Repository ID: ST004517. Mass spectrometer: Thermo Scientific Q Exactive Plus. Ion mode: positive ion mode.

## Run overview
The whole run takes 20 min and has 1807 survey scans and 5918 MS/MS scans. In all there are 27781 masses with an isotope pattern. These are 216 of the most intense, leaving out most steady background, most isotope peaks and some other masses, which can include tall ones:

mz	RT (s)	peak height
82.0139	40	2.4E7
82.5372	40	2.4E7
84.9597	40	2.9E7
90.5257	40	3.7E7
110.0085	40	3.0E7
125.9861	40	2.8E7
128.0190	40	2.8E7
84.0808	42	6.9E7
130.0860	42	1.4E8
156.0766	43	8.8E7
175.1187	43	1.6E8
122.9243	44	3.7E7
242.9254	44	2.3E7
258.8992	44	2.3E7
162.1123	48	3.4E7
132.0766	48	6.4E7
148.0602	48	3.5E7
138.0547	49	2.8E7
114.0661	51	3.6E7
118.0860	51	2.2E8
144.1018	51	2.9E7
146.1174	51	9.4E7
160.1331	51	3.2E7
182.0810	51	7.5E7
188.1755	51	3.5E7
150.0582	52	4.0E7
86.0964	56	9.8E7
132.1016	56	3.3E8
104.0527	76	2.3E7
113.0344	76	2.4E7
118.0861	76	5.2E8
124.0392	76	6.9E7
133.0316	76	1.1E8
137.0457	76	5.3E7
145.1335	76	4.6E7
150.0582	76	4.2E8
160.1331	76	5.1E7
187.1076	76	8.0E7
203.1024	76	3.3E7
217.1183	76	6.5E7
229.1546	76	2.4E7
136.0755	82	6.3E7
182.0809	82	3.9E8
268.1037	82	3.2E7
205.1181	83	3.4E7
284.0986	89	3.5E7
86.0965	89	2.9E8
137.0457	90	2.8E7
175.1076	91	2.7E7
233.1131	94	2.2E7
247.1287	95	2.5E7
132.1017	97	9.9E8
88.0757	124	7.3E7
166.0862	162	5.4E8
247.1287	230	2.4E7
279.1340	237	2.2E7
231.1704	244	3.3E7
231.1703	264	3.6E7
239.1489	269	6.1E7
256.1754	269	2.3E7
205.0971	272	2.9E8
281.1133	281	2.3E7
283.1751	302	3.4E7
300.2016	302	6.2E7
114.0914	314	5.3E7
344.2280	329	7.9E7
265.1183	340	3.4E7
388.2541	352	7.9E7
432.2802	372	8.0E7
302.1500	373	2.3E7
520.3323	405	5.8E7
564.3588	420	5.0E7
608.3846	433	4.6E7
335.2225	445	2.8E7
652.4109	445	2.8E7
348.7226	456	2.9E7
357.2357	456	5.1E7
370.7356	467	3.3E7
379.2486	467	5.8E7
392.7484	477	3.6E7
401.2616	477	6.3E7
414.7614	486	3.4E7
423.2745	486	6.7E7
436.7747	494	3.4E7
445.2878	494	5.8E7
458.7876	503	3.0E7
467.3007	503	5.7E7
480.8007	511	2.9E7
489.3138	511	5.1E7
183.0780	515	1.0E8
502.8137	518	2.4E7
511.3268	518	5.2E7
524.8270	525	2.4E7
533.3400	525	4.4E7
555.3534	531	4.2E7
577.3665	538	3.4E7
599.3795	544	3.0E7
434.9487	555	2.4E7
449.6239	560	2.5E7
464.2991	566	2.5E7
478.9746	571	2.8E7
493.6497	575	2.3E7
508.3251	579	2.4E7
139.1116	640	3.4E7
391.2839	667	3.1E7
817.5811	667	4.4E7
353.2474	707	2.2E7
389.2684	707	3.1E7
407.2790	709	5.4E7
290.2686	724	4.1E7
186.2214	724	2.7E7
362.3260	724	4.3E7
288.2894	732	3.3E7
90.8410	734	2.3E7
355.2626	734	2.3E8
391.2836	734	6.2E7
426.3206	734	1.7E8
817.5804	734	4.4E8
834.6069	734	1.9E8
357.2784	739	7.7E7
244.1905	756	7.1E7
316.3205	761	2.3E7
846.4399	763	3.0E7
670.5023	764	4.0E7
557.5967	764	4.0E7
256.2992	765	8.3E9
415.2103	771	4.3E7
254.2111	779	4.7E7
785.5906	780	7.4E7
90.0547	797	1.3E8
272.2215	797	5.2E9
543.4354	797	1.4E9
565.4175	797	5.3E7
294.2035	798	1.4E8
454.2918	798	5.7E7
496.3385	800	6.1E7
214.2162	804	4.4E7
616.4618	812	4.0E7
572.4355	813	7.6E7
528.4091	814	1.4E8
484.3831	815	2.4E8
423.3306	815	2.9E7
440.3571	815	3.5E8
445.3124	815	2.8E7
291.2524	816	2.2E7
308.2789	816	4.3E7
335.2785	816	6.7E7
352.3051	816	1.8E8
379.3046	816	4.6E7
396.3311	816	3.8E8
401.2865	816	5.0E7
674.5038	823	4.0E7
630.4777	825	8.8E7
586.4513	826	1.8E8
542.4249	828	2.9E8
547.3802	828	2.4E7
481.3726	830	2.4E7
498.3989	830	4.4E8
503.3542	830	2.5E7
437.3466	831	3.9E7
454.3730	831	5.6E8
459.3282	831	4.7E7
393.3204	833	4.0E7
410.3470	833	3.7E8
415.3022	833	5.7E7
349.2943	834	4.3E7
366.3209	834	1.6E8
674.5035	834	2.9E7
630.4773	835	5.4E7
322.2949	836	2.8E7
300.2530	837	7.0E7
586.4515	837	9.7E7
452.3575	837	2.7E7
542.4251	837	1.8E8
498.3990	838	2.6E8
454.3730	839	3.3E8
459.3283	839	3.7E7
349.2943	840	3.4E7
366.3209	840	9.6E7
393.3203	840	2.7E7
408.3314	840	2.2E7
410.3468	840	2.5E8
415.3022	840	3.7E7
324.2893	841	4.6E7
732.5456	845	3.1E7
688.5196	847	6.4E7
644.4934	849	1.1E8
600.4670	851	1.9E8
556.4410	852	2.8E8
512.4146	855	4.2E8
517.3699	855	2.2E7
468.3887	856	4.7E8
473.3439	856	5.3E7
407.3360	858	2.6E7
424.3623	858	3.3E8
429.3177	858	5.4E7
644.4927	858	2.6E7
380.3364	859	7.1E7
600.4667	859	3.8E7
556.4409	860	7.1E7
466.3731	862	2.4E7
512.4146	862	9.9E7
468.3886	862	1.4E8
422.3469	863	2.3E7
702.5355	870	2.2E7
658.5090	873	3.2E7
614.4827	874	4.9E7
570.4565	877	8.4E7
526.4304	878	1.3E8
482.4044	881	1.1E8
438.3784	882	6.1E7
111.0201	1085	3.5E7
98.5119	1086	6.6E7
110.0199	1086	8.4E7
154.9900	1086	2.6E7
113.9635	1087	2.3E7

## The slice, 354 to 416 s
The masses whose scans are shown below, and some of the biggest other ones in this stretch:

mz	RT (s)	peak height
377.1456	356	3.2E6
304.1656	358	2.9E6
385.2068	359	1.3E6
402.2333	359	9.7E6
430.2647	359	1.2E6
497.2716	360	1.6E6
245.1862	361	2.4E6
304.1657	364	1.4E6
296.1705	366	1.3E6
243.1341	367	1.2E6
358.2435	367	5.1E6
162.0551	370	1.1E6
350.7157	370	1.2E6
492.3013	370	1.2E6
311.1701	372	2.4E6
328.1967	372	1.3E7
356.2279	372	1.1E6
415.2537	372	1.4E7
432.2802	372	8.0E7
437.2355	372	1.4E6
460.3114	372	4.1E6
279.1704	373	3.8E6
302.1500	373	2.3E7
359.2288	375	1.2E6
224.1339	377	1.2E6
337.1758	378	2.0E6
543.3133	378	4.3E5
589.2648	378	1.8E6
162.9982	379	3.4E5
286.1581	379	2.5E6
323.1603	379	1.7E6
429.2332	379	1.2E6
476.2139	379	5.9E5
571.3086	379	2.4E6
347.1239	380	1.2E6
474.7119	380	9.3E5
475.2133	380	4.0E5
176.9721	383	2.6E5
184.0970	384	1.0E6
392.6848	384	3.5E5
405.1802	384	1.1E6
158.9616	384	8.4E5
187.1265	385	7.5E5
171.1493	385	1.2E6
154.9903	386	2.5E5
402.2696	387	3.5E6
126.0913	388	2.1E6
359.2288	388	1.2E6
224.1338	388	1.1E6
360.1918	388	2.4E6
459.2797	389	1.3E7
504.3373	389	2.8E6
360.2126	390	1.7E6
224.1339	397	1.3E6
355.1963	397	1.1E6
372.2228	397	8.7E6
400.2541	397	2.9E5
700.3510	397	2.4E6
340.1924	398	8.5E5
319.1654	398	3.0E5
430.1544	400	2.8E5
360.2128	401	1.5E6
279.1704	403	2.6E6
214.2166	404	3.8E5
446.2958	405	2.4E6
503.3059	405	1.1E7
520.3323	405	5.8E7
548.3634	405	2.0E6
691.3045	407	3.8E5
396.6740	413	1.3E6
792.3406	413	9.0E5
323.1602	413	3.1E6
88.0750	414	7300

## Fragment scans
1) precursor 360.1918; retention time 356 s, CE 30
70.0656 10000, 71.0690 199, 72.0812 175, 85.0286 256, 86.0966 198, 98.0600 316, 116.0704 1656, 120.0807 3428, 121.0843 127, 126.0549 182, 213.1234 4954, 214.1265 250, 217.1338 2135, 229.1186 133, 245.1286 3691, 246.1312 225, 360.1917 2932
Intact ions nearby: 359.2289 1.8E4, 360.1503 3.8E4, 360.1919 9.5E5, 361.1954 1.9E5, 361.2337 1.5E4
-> [M+H]+ of C19H25N3O4; probably Phe-Pro-Pro, NC(Cc1ccccc1)C(=O)N1CCCC1C(=O)N1CCCC1C(=O)O or a near isomer. Class: Polypeptides.

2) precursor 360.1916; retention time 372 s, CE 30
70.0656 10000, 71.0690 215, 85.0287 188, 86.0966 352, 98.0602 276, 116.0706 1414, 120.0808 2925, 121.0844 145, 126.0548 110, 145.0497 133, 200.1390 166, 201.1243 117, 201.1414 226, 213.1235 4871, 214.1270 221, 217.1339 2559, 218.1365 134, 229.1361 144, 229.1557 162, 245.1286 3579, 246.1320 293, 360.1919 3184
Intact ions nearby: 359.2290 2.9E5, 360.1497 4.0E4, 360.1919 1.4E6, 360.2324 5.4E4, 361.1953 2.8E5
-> [M+H]+ of C19H25N3O4; probably Phe-Pro-Pro, NC(Cc1ccccc1)C(=O)N1CCCC1C(=O)N1CCCC1C(=O)O or a near isomer. Class: Polypeptides.

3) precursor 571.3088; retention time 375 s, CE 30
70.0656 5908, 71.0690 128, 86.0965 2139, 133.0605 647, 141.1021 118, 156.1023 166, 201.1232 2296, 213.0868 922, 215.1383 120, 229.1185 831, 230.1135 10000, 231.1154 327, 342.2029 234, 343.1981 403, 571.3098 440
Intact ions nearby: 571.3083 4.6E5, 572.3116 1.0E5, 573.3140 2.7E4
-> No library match. Formula: undetermined. By mass alone: 86.0965 C5H12N+, 70.0656 C4H8N+. Commonly read as 86.0965 (leucine or isoleucine immonium), 70.0656 (proline immonium), though other structures fit.

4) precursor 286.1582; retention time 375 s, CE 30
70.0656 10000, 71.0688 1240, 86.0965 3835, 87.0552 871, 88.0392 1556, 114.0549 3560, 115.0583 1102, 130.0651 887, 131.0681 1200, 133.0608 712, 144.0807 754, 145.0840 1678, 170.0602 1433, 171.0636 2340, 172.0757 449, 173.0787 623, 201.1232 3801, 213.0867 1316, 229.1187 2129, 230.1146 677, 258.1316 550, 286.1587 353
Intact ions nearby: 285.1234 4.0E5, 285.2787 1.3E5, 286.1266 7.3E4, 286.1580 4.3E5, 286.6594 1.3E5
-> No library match. Formula: undetermined. By mass alone: 130.0651 C9H8N+, 114.0549 C5H8NO2+, 88.0392 C3H6NO2+, 86.0965 C5H12N+, 70.0656 C4H8N+. Commonly read as 86.0965 (leucine or isoleucine immonium), 70.0656 (proline immonium), though other structures fit.

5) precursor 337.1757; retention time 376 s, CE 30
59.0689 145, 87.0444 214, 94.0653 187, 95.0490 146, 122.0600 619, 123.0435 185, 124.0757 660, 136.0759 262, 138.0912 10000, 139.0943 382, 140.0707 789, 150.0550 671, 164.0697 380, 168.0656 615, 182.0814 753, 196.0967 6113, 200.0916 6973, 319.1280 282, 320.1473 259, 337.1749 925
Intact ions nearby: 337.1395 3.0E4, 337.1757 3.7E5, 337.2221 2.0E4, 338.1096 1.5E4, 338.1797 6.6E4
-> Formula only (level 4): C17H24N2O5, [M+H]+.

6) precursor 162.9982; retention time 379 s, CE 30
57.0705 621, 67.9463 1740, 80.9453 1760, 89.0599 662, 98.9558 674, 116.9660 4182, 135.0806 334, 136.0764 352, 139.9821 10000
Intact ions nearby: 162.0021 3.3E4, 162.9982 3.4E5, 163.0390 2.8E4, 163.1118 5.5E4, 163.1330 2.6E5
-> Reads as inorganic or metal-containing ion. The spectrum may be mixed.

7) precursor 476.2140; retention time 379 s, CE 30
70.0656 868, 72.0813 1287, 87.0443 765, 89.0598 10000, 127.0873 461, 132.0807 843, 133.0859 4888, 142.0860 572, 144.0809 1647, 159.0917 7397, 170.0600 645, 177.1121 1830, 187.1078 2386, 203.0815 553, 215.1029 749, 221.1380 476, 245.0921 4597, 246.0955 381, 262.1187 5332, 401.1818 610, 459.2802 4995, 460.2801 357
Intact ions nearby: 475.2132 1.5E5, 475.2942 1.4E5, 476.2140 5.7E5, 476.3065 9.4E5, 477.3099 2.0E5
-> Best ion formula, uncertain: C22H30N5O7+. The spectrum may be mixed.

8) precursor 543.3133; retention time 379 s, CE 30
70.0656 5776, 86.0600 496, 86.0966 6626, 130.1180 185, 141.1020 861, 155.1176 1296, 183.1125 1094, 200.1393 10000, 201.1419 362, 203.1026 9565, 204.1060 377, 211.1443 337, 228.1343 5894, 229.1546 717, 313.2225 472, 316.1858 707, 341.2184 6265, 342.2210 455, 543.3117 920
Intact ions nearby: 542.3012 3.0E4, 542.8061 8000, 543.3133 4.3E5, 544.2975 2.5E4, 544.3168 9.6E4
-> Ion C24H43N6O8+, likely [M+H]+ of C24H42N6O8; structure open. Class: Polypeptides.

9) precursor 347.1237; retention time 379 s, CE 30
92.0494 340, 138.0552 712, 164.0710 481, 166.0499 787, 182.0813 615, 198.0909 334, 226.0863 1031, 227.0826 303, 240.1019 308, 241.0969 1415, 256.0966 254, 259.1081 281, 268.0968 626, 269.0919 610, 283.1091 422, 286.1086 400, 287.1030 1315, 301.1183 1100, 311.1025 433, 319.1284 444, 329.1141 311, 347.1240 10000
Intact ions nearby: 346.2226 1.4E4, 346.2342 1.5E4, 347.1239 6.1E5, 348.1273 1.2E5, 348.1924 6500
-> Ion C17H19N2O6+, likely [M+H]+ of C17H18N2O6; structure open.

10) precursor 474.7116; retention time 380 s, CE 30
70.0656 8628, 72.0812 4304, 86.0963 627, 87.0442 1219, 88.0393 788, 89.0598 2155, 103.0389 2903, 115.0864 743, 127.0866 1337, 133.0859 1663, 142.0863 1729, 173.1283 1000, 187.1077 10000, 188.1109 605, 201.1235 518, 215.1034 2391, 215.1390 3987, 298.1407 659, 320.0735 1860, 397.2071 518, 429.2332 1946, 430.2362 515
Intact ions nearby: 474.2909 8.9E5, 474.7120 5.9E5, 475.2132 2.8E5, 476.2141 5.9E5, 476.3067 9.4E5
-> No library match. Formula: undetermined. By mass alone: 142.0863 C7H12NO2+, 103.0389 C4H7O3+, 89.0598 C4H9O2+, 72.0812 C4H10N+, 70.0656 C4H8N+. Commonly read as 89.0598 (polyethylene glycol unit), 70.0656 (proline immonium), though other structures fit. The spectrum may be mixed.

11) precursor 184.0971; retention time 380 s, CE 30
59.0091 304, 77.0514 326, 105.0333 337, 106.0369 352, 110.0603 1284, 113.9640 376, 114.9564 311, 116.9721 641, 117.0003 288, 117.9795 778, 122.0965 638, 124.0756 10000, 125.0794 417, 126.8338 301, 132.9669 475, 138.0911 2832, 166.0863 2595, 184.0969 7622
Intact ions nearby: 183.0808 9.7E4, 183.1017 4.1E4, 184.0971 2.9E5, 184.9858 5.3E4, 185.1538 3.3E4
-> Ion C9H14NO3+, likely [M+H]+ of C9H13NO3; structure open.
Ranked candidates for C9H13NO3 [M+H]+: CC1(C)OC(=O)C2C(=O)NCCC21, p=0.07; O=C(O)CC12CCCN1C(=O)CC2 (in silico), p=0.04; something else, p=0.89

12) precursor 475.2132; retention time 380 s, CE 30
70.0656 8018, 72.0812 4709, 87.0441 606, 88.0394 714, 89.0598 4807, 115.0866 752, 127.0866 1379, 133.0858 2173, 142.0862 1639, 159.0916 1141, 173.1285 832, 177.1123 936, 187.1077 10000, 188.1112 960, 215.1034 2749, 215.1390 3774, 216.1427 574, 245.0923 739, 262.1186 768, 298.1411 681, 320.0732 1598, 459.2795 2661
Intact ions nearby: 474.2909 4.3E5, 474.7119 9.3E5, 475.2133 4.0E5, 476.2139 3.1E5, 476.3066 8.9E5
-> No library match. Formula: undetermined. By mass alone: 142.0862 C7H12NO2+, 133.0858 C6H13O3+, 89.0598 C4H9O2+, 72.0812 C4H10N+, 70.0656 C4H8N+. Commonly read as 133.0858 (polyethylene glycol unit), 89.0598 (polyethylene glycol unit), 70.0656 (proline immonium), though other structures fit. The spectrum may be mixed.

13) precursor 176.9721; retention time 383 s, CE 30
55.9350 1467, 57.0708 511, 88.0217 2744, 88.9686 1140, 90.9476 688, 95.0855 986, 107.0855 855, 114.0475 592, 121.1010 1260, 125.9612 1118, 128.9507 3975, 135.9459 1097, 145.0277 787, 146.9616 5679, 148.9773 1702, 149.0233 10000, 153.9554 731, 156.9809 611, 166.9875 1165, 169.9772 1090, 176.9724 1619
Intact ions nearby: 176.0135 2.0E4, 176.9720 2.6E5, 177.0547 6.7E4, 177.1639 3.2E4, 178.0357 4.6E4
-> Reads as inorganic or metal-containing ion.

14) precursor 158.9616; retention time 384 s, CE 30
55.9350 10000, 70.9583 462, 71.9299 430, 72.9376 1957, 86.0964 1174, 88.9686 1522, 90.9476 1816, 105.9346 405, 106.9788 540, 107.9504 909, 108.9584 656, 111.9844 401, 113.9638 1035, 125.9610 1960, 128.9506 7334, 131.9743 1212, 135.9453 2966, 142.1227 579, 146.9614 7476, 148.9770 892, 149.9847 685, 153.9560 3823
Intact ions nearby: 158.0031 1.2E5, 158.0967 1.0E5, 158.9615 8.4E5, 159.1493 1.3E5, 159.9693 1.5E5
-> Reads as salt cluster ion.

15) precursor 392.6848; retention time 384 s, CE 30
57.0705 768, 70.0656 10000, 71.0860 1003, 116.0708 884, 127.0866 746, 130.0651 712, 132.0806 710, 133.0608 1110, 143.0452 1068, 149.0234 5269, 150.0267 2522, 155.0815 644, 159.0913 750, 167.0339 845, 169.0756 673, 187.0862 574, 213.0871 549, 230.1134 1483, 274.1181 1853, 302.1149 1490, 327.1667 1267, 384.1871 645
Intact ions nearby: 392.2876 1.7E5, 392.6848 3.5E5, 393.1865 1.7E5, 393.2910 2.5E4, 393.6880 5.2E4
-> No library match. Formula: undetermined. By mass alone: 143.0452 C5H7N2O3+, 116.0708 C5H10NO2+, 71.0860 C5H11+, 70.0656 C4H8N+, 57.0705 C4H9+. Commonly read as 70.0656 (proline immonium), though other structures fit. The spectrum may be mixed.

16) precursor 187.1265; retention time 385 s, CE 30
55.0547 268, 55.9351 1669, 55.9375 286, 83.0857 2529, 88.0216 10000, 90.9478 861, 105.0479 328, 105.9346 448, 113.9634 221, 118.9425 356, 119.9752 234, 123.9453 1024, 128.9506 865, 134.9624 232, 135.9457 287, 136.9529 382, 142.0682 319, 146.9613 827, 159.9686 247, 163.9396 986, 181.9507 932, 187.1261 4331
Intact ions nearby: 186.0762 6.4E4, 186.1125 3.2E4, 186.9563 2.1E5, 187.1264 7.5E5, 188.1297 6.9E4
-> [M+H]+ of C9H18N2S; a weak lead is 3-cyclohexyl-1,1-dimethylthiourea, CN(C)C(=S)NC1CCCCC1 or something close to it.
Ranked candidates for C9H18N2S [M+H]+: 3-cyclohexyl-1,1-dimethylthiourea, CN(C)C(=S)NC1CCCCC1, p=0.46; something else, p=0.54

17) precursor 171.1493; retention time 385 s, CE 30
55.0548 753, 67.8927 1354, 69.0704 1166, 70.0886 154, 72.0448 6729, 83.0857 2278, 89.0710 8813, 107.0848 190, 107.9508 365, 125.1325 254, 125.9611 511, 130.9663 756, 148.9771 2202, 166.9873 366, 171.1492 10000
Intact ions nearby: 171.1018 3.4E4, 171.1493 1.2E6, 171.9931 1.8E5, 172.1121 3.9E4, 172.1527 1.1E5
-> Ion C9H19N2O+, likely [M+H]+ of C9H18N2O; structure open.
Ranked candidates for C9H18N2O [M+H]+: 3-Cyclohexyl-1,1-dimethylurea, CN(C)C(=O)NC1CCCCC1, p=0.27; something else, p=0.73

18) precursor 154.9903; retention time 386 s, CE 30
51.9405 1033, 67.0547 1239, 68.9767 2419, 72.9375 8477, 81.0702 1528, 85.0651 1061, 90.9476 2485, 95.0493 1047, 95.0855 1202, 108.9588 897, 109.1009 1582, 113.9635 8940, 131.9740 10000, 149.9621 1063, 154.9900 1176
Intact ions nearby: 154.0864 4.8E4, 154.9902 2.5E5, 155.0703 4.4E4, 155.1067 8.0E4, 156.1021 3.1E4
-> Reads as inorganic or metal-containing ion.

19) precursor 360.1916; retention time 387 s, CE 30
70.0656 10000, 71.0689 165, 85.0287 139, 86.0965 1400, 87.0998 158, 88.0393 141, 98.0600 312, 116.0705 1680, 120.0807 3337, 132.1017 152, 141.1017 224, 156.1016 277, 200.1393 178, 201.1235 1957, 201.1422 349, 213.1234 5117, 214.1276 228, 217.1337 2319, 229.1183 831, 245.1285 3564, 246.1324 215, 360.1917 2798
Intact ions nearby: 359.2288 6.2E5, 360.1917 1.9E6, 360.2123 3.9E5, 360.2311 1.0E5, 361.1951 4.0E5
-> [M+H]+ of C19H25N3O4; probably Phe-Pro-Pro, NC(Cc1ccccc1)C(=O)N1CCCC1C(=O)N1CCCC1C(=O)O or a near isomer. Class: Polypeptides.

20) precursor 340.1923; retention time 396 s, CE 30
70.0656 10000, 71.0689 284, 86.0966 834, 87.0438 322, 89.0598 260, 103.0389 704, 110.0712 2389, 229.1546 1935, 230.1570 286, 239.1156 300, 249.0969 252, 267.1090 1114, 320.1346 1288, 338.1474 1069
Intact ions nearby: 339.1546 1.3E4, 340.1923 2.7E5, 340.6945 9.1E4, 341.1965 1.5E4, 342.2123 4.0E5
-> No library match. Formula: undetermined. By mass alone: 110.0712 C5H8N3+, 103.0389 C4H7O3+, 86.0966 C5H12N+, 70.0656 C4H8N+. Commonly read as 110.0712 (histidine immonium), 70.0656 (proline immonium), though other structures fit.

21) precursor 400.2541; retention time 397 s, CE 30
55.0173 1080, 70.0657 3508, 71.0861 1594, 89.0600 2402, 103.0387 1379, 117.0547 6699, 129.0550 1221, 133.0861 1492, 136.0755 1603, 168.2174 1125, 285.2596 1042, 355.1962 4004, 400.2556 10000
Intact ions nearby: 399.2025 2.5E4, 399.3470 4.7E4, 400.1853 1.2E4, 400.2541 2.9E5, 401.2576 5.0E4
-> The ion is C17H38NO9+. Class: Carboxylic acids and derivatives. A better scan would help confirm this.

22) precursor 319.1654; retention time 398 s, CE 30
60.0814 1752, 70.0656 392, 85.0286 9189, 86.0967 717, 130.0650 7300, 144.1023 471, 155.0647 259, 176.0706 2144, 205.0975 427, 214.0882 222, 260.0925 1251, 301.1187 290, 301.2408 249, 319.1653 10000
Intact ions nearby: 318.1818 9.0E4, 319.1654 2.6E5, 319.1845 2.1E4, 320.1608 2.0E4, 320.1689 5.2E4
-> [M+H]+ of C17H22N2O4; best candidate, uncertain: C[N+](C)(C)CC(CC(=O)[O-])OC(=O)Cc1c[nH]c2ccccc12. Class: Indoles and derivatives.
Ranked candidates for C17H22N2O4 [M+H]+: C[N+](C)(C)CC(CC(=O)[O-])OC(=O)Cc1c[nH]c2ccccc12, p=0.61; something else, p=0.39

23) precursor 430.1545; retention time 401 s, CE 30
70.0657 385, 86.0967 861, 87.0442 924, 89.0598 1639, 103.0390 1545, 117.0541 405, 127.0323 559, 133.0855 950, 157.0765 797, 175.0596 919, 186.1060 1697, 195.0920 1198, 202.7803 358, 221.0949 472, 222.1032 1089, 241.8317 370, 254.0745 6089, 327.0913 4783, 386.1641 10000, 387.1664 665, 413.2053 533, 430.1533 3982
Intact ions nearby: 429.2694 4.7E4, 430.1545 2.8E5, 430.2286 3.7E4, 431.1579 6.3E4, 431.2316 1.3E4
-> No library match. Tentative formulas, best first: C20H24N5O4S+, score 0.55. Top candidate: [M+H]+ of C20H23N5O4S. Losses from the precursor: CO2 to 386.1641. By mass alone: 157.0765 C10H9N2+, 103.0390 C4H7O3+, 89.0598 C4H9O2+, 87.0442 C4H7O2+, 86.0967 C5H12N+. Commonly read as 89.0598 (polyethylene glycol unit), though other structures fit.

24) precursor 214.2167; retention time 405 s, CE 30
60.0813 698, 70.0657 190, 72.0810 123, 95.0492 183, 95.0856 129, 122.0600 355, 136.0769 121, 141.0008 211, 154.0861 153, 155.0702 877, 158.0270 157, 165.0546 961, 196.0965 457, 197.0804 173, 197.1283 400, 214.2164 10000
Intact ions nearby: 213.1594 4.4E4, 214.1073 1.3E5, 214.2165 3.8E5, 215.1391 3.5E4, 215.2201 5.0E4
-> Best ion formula, uncertain: C13H28NO+. The call may need more than this one scan.

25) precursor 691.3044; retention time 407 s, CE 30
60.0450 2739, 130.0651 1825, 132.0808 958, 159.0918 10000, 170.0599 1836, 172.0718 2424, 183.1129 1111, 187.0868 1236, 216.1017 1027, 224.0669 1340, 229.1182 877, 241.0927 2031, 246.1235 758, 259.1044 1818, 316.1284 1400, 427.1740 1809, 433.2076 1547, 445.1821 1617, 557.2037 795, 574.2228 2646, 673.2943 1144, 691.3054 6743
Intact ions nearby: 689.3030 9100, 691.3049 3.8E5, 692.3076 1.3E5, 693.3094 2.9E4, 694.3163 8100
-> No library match. Tentative formulas, best first: C29H47N4O15+, score 0.10. Losses from the precursor: H2O to 673.2943. By mass alone: 159.0918 C10H11N2+, 132.0808 C9H10N+, 130.0651 C9H8N+, 60.0450 C2H6NO+. Commonly read as 159.0918 (tryptophan immonium), 130.0651 (indole methylene), though other structures fit.

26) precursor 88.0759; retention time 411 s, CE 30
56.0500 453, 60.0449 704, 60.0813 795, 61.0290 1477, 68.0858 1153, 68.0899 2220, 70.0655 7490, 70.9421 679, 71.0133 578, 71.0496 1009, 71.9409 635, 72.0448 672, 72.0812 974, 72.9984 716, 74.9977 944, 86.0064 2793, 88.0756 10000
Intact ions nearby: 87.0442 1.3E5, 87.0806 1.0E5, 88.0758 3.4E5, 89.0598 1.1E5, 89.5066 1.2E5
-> Ion C4H10NO+, likely [M+H]+ of C4H9NO; structure open.

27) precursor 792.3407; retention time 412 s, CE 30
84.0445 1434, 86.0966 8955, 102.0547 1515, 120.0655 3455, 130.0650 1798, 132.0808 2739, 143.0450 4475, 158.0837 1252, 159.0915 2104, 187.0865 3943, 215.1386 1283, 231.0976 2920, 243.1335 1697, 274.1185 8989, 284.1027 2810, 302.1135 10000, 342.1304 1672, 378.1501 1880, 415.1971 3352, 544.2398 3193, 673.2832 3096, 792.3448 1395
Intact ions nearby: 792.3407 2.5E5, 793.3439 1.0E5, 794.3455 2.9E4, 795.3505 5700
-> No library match. Formula: undetermined. By mass alone: 159.0915 C10H11N2+, 143.0450 C5H7N2O3+, 132.0808 C9H10N+, 120.0655 C4H10NO3+, 86.0966 C5H12N+. Commonly read as 159.0915 (tryptophan immonium), 86.0966 (leucine or isoleucine immonium), though other structures fit.

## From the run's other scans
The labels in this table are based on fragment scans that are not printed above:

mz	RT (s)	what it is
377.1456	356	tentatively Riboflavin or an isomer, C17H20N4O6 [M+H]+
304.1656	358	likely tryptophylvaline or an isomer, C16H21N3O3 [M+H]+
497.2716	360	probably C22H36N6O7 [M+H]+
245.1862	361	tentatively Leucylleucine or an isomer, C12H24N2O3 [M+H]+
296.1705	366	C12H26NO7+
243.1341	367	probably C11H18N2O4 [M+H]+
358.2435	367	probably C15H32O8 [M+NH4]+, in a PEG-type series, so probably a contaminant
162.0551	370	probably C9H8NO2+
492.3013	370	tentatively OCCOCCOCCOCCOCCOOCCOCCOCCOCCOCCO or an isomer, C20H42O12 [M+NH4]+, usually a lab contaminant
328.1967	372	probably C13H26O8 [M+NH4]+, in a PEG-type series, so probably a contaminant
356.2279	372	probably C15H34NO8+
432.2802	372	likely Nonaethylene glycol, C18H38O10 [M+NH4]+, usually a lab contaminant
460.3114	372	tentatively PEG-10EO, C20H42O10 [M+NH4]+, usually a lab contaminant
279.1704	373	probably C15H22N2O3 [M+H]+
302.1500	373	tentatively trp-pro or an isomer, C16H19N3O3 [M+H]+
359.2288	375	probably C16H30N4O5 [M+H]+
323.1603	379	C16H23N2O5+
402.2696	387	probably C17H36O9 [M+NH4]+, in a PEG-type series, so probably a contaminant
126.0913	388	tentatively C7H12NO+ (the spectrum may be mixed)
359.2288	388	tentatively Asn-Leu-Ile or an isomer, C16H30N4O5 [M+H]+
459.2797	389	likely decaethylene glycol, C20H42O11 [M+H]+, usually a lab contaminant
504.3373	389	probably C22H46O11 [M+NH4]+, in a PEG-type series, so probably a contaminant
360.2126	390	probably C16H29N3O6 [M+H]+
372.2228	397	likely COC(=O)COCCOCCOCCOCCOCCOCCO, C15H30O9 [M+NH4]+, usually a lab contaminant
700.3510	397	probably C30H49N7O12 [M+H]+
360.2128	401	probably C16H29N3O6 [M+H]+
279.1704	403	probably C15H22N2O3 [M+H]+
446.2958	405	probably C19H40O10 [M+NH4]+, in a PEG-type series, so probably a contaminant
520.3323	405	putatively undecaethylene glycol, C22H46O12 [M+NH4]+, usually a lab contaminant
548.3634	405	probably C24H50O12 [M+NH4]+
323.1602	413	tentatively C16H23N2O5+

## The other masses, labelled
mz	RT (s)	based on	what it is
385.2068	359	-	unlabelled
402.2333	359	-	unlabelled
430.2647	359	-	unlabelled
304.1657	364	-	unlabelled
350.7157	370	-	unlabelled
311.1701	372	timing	probably [M+H]+ of the molecule that gives 328.1967 (C13H26O8), in a PEG-type series, so probably a contaminant
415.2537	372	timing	probably [M+H]+ of the molecule that gives 432.2802 (likely Nonaethylene glycol), usually a lab contaminant
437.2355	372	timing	probably [M+Na]+ of the molecule that gives 432.2802 (likely Nonaethylene glycol), usually a lab contaminant
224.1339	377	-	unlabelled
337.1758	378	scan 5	probably C17H24N2O5 [M+H]+
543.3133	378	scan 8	probably C24H42N6O8 [M+H]+
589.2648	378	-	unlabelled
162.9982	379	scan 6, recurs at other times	probably an inorganic or metal-containing ion (perhaps background, or a peak's tail)
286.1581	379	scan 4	unlabelled
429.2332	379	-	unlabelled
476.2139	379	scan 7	tentatively C22H30N5O7+ (the spectrum may be mixed)
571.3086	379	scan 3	unlabelled
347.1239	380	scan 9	probably C17H18N2O6 [M+H]+
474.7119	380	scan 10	unlabelled
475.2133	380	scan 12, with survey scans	probably an isotope peak of 474.7119
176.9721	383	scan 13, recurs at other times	probably an inorganic or metal-containing ion (perhaps background, or a peak's tail)
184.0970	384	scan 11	probably C9H13NO3 [M+H]+
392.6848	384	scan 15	unlabelled
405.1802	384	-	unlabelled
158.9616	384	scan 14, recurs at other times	probably a salt cluster ion (perhaps background, or a peak's tail)
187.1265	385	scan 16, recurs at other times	tentatively 3-cyclohexyl-1,1-dimethylthiourea or an isomer, C9H18N2S [M+H]+ (perhaps background, or a peak's tail)
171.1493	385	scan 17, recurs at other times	probably C9H18N2O [M+H]+ (perhaps background, or a peak's tail)
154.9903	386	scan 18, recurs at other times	probably an inorganic or metal-containing ion (perhaps background, or a peak's tail)
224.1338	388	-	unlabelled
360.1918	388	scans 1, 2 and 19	likely Phe-Pro-Pro or an isomer, C19H25N3O4 [M+H]+
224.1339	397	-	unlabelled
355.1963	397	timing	probably [M+H]+ of the molecule that gives 372.2228 (likely COC(=O)COCCOCCOCCOCCOCCOCCO), usually a lab contaminant
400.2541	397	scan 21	probably C17H38NO9+
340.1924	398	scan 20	unlabelled
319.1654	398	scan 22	tentatively C[N+](C)(C)CC(CC(=O)[O-])OC(=O)Cc1c[nH]c2ccccc12, C17H22N2O4 [M+H]+
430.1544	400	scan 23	unlabelled
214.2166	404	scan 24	tentatively C13H28NO+
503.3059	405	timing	probably [M+H]+ of the molecule that gives 520.3323 (putatively undecaethylene glycol), usually a lab contaminant
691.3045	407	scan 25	unlabelled
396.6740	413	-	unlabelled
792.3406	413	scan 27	unlabelled
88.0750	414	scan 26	probably C4H9NO [M+H]+

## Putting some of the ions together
- At 372 s, 3 masses probably come from one molecule, likely Nonaethylene glycol (C18H38O10), usually a lab contaminant: 432.2802 [M+NH4]+, 415.2537 [M+H]+ and 437.2355 [M+Na]+.
- At 372 s, 2 masses probably come from one molecule, C13H26O8, in a PEG-type series, so probably a contaminant: 328.1967 [M+NH4]+ and 311.1701 [M+H]+.
- At 397 s, 2 masses probably come from one molecule, likely COC(=O)COCCOCCOCCOCCOCCOCCO (C15H30O9), usually a lab contaminant: 372.2228 [M+NH4]+ and 355.1963 [M+H]+.
- At 405 s, 2 masses probably come from one molecule, putatively undecaethylene glycol (C22H46O12), usually a lab contaminant: 520.3323 [M+NH4]+ and 503.3059 [M+H]+.